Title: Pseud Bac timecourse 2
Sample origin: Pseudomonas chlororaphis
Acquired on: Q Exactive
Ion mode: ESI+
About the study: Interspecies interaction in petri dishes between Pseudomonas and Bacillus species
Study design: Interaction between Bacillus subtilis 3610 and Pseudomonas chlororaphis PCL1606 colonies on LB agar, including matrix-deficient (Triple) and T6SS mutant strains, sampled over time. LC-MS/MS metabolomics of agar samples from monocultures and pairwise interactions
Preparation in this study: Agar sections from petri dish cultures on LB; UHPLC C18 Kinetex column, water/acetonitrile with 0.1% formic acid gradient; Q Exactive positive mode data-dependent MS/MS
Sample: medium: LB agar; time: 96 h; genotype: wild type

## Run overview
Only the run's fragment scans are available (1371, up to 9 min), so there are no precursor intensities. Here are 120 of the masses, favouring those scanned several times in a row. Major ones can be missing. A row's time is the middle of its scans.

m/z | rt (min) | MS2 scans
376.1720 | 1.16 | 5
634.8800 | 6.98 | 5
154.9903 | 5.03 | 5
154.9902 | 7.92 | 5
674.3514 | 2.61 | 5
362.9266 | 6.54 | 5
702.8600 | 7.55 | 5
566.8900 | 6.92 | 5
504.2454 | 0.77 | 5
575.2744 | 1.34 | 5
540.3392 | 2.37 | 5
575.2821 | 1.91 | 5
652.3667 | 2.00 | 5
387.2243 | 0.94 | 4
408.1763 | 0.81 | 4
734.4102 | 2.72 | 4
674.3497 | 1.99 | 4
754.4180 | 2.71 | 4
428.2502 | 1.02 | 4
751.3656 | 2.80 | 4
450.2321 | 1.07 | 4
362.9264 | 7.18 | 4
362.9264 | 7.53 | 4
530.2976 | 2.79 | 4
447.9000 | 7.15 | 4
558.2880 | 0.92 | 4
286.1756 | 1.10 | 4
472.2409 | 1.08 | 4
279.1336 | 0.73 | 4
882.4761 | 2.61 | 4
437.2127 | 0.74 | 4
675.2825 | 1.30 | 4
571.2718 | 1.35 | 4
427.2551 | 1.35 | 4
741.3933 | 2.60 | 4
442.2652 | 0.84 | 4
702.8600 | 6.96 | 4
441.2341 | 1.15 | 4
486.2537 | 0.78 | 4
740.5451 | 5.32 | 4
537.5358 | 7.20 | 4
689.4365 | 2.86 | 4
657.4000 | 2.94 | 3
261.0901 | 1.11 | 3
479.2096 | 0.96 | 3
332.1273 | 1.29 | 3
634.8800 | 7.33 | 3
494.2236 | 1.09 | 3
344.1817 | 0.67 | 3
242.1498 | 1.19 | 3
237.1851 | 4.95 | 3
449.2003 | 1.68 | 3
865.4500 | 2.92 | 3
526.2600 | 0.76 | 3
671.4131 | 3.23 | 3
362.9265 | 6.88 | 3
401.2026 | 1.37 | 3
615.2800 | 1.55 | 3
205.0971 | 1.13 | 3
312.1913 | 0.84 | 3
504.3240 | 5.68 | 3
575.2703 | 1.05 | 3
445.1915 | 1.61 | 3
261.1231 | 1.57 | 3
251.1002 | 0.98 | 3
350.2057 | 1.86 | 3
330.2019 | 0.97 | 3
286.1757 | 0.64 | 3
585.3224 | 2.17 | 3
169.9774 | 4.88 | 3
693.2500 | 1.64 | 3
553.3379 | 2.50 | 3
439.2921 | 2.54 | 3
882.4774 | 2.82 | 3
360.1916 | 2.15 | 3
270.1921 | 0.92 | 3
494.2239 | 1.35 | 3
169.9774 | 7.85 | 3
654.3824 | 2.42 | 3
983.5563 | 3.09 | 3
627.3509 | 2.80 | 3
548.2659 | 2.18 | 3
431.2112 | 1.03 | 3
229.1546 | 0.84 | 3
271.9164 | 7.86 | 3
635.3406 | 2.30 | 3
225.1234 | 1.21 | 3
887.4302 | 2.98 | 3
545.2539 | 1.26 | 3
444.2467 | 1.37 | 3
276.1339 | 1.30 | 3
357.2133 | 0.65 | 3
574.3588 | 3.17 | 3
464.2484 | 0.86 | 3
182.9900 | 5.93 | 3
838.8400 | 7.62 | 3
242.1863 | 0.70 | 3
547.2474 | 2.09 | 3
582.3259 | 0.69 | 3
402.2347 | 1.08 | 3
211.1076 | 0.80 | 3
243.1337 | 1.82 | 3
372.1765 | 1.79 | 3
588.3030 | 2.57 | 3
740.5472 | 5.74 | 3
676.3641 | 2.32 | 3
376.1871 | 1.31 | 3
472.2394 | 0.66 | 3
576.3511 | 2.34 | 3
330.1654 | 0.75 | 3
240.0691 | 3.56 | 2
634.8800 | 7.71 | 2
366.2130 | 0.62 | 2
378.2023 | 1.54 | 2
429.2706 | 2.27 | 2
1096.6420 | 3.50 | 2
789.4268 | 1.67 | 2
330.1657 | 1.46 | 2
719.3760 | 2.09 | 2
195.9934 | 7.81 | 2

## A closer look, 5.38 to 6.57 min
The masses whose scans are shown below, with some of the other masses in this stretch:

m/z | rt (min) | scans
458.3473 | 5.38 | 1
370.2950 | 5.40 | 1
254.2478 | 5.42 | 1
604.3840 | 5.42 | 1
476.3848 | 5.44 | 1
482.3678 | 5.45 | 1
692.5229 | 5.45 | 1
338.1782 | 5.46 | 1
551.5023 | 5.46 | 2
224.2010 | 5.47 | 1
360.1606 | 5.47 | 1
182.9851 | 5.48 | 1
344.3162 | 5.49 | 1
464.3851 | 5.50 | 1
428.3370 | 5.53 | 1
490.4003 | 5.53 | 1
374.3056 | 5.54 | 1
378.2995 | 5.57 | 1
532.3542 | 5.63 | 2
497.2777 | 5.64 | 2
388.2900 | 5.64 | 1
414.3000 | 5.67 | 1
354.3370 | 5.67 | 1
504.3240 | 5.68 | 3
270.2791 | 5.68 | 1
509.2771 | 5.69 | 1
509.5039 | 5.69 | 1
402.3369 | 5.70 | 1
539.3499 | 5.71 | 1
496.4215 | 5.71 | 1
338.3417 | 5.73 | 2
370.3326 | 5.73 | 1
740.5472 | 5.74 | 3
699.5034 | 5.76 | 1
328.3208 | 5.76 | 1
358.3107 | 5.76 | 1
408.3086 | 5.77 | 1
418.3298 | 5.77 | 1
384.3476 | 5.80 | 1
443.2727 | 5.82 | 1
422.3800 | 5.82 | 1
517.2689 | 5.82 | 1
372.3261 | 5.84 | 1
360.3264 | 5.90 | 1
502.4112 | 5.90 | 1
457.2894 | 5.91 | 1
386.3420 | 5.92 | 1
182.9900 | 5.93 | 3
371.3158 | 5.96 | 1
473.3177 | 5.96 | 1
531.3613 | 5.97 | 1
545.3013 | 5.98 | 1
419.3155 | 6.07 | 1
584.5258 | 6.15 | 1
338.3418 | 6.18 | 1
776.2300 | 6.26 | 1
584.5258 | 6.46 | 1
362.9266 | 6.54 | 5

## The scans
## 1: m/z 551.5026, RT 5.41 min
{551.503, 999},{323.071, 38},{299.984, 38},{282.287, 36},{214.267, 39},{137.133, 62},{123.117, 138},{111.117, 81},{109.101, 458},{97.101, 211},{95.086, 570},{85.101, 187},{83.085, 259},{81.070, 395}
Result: Best ion formula, uncertain: C35H67O4+.
Peaks: m/z 81.070 C6H9+; m/z 83.085 C6H11+; m/z 85.101 C6H13+; m/z 95.086 C7H11+; m/z 97.101 C7H13+; m/z 109.101 C8H13+; m/z 111.117 C8H15+; m/z 123.117 C9H15+; m/z 137.133 C10H17+; m/z 551.503 C35H67O4+ (precursor)

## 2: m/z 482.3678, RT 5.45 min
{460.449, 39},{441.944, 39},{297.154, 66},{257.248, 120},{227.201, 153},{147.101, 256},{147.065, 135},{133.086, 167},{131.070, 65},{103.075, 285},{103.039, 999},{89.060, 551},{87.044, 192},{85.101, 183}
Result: Tentatively 3,6,9,12,15,18-Hexaoxatriacontanoic acid, CCCCCCCCCCCCOCCOCCOCCOCCOCCOCC(=O)O or a related isomer (C24H48O8, [M+NH4]+). Class: Carboxylic acids and derivatives.
Peaks: m/z 85.101 C6H13+; m/z 87.044 C4H7O2+; m/z 89.060 C4H9O2+; m/z 103.039 C4H7O3+; m/z 103.075 C5H11O2+; m/z 131.070 C6H11O3+; m/z 133.086 C6H13O3+; m/z 147.065 C6H11O4+; m/z 147.101 C7H15O3+; m/z 227.201 C14H27O2+; m/z 257.248 C16H33O2+; m/z 297.154 C12H25O8+ (loss of C12H27N)

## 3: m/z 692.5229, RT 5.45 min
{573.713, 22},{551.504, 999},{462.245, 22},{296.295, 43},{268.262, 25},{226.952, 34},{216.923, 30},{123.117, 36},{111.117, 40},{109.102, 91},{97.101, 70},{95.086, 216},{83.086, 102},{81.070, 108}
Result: PE 32:0, C37H74NO8P, [M+H]+; phosphatidylethanolamine by its class-specific fragments.
Peaks: m/z 81.070 C6H9+; m/z 83.086 C6H11+; m/z 95.086 C7H11+; m/z 97.101 C7H13+; m/z 109.102 C8H13+; m/z 111.117 C8H15+; m/z 296.295 C19H38NO+; m/z 551.504 C35H67O4+ (loss of C2H8NO4P)

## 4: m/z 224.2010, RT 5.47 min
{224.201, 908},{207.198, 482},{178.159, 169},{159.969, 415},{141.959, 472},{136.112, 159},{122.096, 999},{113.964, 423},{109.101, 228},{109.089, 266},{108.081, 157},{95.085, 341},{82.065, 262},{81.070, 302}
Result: C14H26NO+; most likely C14H25NO as [M+H]+. No structure assigned.
Peaks: m/z 81.070 C6H9+ (loss of C8H17NO); m/z 82.065 C5H8N+ (loss of C9H18O); m/z 95.085 C7H11+ (loss of C7H15NO); m/z 108.081 C7H10N+ (loss of C7H16O); m/z 109.101 C8H13+ (loss of C6H13NO); m/z 122.096 C8H12N+ (loss of C6H14O); m/z 136.112 C9H14N+ (loss of C5H12O); m/z 178.159 C12H20N+ (loss of C2H6O); m/z 224.201 C14H26NO+ (precursor)

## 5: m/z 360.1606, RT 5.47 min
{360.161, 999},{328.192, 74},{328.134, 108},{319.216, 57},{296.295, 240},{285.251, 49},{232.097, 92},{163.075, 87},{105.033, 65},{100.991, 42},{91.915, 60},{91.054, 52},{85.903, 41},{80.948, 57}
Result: Losses from the precursor: CH4O to 328.134. Fragments with one fitting formula: 91.054 C7H7+.

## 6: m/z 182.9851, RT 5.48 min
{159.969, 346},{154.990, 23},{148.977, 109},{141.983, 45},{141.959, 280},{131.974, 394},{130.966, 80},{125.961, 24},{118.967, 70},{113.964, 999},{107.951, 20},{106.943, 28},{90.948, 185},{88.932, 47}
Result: Reads as inorganic or metal-containing ion.

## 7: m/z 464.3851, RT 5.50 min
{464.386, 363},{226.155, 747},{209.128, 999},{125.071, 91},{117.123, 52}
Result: Composition C27H50N3O3+; not identified further.
Peaks: m/z 125.071 C6H9N2O+; m/z 209.128 C11H17N2O2+; m/z 226.155 C11H20N3O2+; m/z 464.386 C27H50N3O3+ (precursor)

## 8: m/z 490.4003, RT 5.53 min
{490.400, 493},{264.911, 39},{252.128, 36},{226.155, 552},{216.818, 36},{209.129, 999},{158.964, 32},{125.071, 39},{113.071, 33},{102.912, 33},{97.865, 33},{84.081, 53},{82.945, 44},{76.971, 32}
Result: Composition C29H52N3O3+; not identified further.
Peaks: m/z 84.081 C5H10N+; m/z 209.129 C11H17N2O2+; m/z 226.155 C11H20N3O2+; m/z 490.400 C29H52N3O3+ (precursor)

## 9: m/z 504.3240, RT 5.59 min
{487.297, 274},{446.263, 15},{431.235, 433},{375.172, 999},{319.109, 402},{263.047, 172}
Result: Tentatively CC(C)(C)c1cc2c(c(C(C)(C)C)c1)OP(=O)(O)Oc1c(cc(C(C)(C)C)cc1C(C)(C)C)C2 (C29H43O4P, [M+NH4]+).
Chance of each structure for C29H43O4P [M+NH4]+: CC(C)(C)c1cc2c(c(C(C)(C)C)c1)OP(=O)(O)Oc1c(cc(C(C)(C)C)cc1C(C)(C)C)C2 0.63; not listed 0.37
Peaks: m/z 263.047 C13H12O4P+; m/z 319.109 C17H20O4P+ (loss of C12H27N); m/z 375.172 C21H28O4P+ (loss of C8H19N); m/z 431.235 C25H36O4P+ (loss of C4H11N); m/z 487.297 C29H44O4P+ (loss of NH3)

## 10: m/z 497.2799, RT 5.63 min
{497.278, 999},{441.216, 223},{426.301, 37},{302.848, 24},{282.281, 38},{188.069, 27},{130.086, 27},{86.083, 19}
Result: Tentatively bis(2,4-ditert-butylphenyl) hydrogen phosphate, CC(C)(C)c1ccc(OP(=O)(O)Oc2ccc(C(C)(C)C)cc2C(C)(C)C)c(C(C)(C)C)c1 (C28H43O4P, [M+Na]+). Class: Organic phosphoric acids and derivatives. Another ion of the same compound would help confirm this.
Peaks: m/z 441.216 C24H35NaO4P+ (loss of C4H8); m/z 497.278 C28H43NaO4P+ (precursor)

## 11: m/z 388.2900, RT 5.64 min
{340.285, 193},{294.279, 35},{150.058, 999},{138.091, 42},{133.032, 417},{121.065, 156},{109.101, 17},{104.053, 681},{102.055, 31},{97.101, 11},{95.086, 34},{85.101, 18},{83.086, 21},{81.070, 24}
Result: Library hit: Met-C16:0; C21H41NO3S; [M+H]+; CCCCCCCCCCCCCCCC(=O)NC(CCSC)C(=O)O. The spectrum does not place double bonds or branches.
Peaks: m/z 81.070 C6H9+; m/z 83.086 C6H11+; m/z 85.101 C6H13+; m/z 95.086 C7H11+; m/z 97.101 C7H13+; m/z 102.055 C4H8NO2+; m/z 104.053 C4H10NS+; m/z 109.101 C8H13+; m/z 133.032 C5H9O2S+; m/z 150.058 C5H12NO2S+; m/z 294.279 C19H36NO+ (loss of C2H6O2S); m/z 340.285 C20H38NO3+ (loss of CH4S)

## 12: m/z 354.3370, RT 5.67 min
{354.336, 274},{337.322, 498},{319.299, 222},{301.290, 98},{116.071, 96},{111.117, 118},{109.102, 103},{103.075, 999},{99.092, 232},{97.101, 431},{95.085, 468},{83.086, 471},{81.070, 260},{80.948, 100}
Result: Composition C22H44NO2+; not identified further.
Peaks: m/z 81.070 C6H9+; m/z 83.086 C6H11+; m/z 95.085 C7H11+; m/z 97.101 C7H13+; m/z 103.075 C5H11O2+; m/z 109.102 C8H13+; m/z 111.117 C8H15+; m/z 116.071 C5H10NO2+; m/z 301.290 C22H37+ (loss of 2 H2O + NH3); m/z 319.299 C22H39O+ (loss of H2O + NH3); m/z 354.336 C22H44NO2+ (precursor)

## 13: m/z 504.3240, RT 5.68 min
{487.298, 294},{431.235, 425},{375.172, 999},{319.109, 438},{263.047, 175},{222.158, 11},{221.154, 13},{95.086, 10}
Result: Tentatively CC(C)(C)c1cc2c(c(C(C)(C)C)c1)OP(=O)(O)Oc1c(cc(C(C)(C)C)cc1C(C)(C)C)C2 (C29H43O4P, [M+NH4]+).
Chance of each structure for C29H43O4P [M+NH4]+: CC(C)(C)c1cc2c(c(C(C)(C)C)c1)OP(=O)(O)Oc1c(cc(C(C)(C)C)cc1C(C)(C)C)C2 0.63; not listed 0.37
Peaks: m/z 263.047 C13H12O4P+; m/z 319.109 C17H20O4P+ (loss of C12H27N); m/z 375.172 C21H28O4P+ (loss of C8H19N); m/z 431.235 C25H36O4P+ (loss of C4H11N); m/z 487.298 C29H44O4P+ (loss of NH3)

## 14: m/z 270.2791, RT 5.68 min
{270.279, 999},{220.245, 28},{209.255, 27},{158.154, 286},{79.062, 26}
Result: Composition C17H36NO+; not identified further.
Peaks: m/z 158.154 C9H20NO+ (loss of C8H16); m/z 270.279 C17H36NO+ (precursor)

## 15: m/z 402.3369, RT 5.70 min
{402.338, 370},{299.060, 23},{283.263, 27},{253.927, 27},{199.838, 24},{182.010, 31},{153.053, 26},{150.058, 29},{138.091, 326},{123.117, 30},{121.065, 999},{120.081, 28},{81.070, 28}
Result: C26H44NO2+; most likely C26H43NO2 as [M+H]+. No structure assigned. Class: Phenols.
Peaks: m/z 121.065 C8H9O+; m/z 138.091 C8H12NO+; m/z 402.338 C26H44NO2+ (precursor)

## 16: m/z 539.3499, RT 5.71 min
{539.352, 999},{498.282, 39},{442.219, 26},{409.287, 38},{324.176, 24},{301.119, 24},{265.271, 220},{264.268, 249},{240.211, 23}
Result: C27H52N2NaO5S+; most likely C27H52N2O5S as [M+Na]+. No structure assigned. Class: Fatty Acyls. Another ion of the same compound would help confirm this.
Peaks: m/z 264.268 C18H34N+; m/z 301.119 C11H22N2NaO4S+; m/z 539.352 C27H52N2NaO5S+ (precursor)

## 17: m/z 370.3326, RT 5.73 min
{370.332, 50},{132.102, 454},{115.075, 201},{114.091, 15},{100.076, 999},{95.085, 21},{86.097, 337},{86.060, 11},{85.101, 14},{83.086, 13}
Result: C22H44NO3+; most likely C22H43NO3 as [M+H]+. No structure assigned. Class: Carboxylic acids and derivatives.
Chance of each structure for C22H43NO3 [M+H]+: Leu-C16:0, CCCCCCCCCCCCCCCC(=O)NC(CC(C)C)C(=O)O 0.15; not listed 0.85
Peaks: m/z 86.097 C5H12N+; m/z 100.076 C5H10NO+; m/z 115.075 C6H11O2+; m/z 132.102 C6H14NO2+; m/z 370.332 C22H44NO3+ (precursor)

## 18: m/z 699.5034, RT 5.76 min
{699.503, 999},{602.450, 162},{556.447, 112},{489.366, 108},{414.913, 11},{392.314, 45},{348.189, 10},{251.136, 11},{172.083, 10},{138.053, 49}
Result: C38H68N4NaO6+; most likely C38H68N4O6 as [M+Na]+. No structure assigned. Class: Polypeptides.
Peaks: m/z 138.053 C5H9NNaO2+; m/z 348.189 C16H27N3NaO4+; m/z 602.450 C33H61N3NaO5+ (loss of C5H7NO); m/z 699.503 C38H68N4NaO6+ (precursor)

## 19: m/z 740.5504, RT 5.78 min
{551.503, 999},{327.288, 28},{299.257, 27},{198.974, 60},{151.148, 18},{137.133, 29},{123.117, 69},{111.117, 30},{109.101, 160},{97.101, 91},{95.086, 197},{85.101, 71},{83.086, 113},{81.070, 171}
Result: Formula candidates: C38H78NO12+, score 0.76. If C38H78NO12+: assigned ions: 551.503 C35H67O4+, 123.117 C9H15+, 109.101 C8H13+, 97.101 C7H13+, 95.086 C7H11+, 85.101 C6H13+, 83.086 C6H11+, 81.070 C6H9+.

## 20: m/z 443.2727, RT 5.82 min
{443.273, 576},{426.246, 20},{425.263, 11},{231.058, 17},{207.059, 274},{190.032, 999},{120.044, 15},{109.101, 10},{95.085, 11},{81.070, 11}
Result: Formula only (level 4): C26H38N2O2S, [M+H]+.
Peaks: m/z 190.032 C10H8NOS+; m/z 207.059 C10H11N2OS+; m/z 443.273 C26H39N2O2S+ (precursor)

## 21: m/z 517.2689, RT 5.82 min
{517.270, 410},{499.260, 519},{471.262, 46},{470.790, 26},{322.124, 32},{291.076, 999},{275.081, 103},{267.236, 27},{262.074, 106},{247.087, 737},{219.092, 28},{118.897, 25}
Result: Best ion formula, uncertain: C31H37N2O5+.
Peaks: m/z 247.087 C16H11N2O+; m/z 262.074 C16H10N2O2+•; m/z 275.081 C17H11N2O2+; m/z 291.076 C17H11N2O3+; m/z 471.262 C30H35N2O3+ (loss of CH2O2); m/z 499.260 C31H35N2O4+ (loss of H2O); m/z 517.270 C31H37N2O5+ (precursor)

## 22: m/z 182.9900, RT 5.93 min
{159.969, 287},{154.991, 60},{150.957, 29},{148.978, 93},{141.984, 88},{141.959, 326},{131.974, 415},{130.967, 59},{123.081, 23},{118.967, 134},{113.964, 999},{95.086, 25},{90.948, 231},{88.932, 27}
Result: Reads as inorganic or metal-containing ion.

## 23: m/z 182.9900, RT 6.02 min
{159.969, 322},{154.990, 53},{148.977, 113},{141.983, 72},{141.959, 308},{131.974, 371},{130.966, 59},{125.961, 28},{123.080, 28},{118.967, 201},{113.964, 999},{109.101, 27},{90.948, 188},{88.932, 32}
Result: Reads as inorganic or metal-containing ion.

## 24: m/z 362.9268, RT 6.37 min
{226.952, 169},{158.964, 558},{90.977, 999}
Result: Reads as salt cluster ion.

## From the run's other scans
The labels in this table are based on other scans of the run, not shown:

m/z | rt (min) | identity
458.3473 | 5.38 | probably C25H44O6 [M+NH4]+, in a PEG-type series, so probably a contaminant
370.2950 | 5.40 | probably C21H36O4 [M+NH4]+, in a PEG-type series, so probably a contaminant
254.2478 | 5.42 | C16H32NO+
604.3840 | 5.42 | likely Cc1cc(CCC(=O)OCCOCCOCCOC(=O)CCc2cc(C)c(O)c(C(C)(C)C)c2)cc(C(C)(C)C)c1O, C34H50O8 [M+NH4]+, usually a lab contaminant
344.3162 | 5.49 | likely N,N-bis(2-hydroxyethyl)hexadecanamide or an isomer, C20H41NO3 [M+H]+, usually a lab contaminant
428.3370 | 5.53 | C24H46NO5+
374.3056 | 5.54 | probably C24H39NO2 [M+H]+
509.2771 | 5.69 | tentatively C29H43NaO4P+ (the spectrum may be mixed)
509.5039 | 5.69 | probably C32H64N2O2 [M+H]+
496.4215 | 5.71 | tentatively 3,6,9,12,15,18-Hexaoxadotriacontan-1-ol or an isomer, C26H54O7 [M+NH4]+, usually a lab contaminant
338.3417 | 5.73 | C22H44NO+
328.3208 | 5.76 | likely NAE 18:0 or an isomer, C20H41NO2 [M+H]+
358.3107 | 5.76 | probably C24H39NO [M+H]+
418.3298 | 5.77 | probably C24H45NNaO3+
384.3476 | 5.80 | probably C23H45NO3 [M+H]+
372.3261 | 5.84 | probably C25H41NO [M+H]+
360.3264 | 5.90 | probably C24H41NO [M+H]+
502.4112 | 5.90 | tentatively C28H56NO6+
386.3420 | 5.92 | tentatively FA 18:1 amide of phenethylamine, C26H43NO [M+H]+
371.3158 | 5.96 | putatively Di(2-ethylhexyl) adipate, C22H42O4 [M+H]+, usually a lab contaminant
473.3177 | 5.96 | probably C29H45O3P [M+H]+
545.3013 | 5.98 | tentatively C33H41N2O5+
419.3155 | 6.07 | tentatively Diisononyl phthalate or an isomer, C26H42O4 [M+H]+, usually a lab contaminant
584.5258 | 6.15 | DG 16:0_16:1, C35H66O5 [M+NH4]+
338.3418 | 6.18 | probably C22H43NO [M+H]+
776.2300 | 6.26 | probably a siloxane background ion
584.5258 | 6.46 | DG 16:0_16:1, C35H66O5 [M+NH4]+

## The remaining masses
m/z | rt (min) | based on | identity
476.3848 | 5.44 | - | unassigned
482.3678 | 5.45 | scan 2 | tentatively 3,6,9,12,15,18-Hexaoxatriacontanoic acid or an isomer, C24H48O8 [M+NH4]+, usually a lab contaminant
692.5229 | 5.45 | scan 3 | PE 32:0, C37H74NO8P [M+H]+
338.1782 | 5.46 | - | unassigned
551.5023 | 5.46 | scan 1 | tentatively C35H67O4+
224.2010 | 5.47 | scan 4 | probably C14H25NO [M+H]+
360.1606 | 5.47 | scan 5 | unassigned
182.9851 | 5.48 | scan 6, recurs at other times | probably an inorganic or metal-containing ion (perhaps background, or a peak's tail)
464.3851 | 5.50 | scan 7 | C27H50N3O3+
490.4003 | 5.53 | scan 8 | C29H52N3O3+
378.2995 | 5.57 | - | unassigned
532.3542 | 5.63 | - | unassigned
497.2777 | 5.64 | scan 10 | tentatively bis(2,4-ditert-butylphenyl) hydrogen phosphate, C28H43O4P [M+Na]+, usually a lab contaminant
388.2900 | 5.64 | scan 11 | putatively Met-C16:0 or an isomer, C21H41NO3S [M+H]+
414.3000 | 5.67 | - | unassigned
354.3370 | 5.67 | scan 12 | C22H44NO2+
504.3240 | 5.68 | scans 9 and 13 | tentatively CC(C)(C)c1cc2c(c(C(C)(C)C)c1)OP(=O)(O)Oc1c(cc(C(C)(C)C)cc1C(C)(C)C)C2, C29H43O4P [M+NH4]+, usually a lab contaminant
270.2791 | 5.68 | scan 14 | C17H36NO+
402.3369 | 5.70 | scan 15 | probably C26H43NO2 [M+H]+
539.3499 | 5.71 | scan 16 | probably C27H52N2O5S [M+Na]+
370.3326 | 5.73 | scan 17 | probably C22H43NO3 [M+H]+
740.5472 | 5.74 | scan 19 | unassigned
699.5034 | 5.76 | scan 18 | probably C38H68N4O6 [M+Na]+
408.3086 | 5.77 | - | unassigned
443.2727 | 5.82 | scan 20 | probably C26H38N2O2S [M+H]+
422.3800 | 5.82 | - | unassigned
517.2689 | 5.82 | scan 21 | tentatively C31H37N2O5+
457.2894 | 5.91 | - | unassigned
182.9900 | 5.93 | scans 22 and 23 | probably an inorganic or metal-containing ion
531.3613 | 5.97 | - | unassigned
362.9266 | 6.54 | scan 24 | probably a salt cluster ion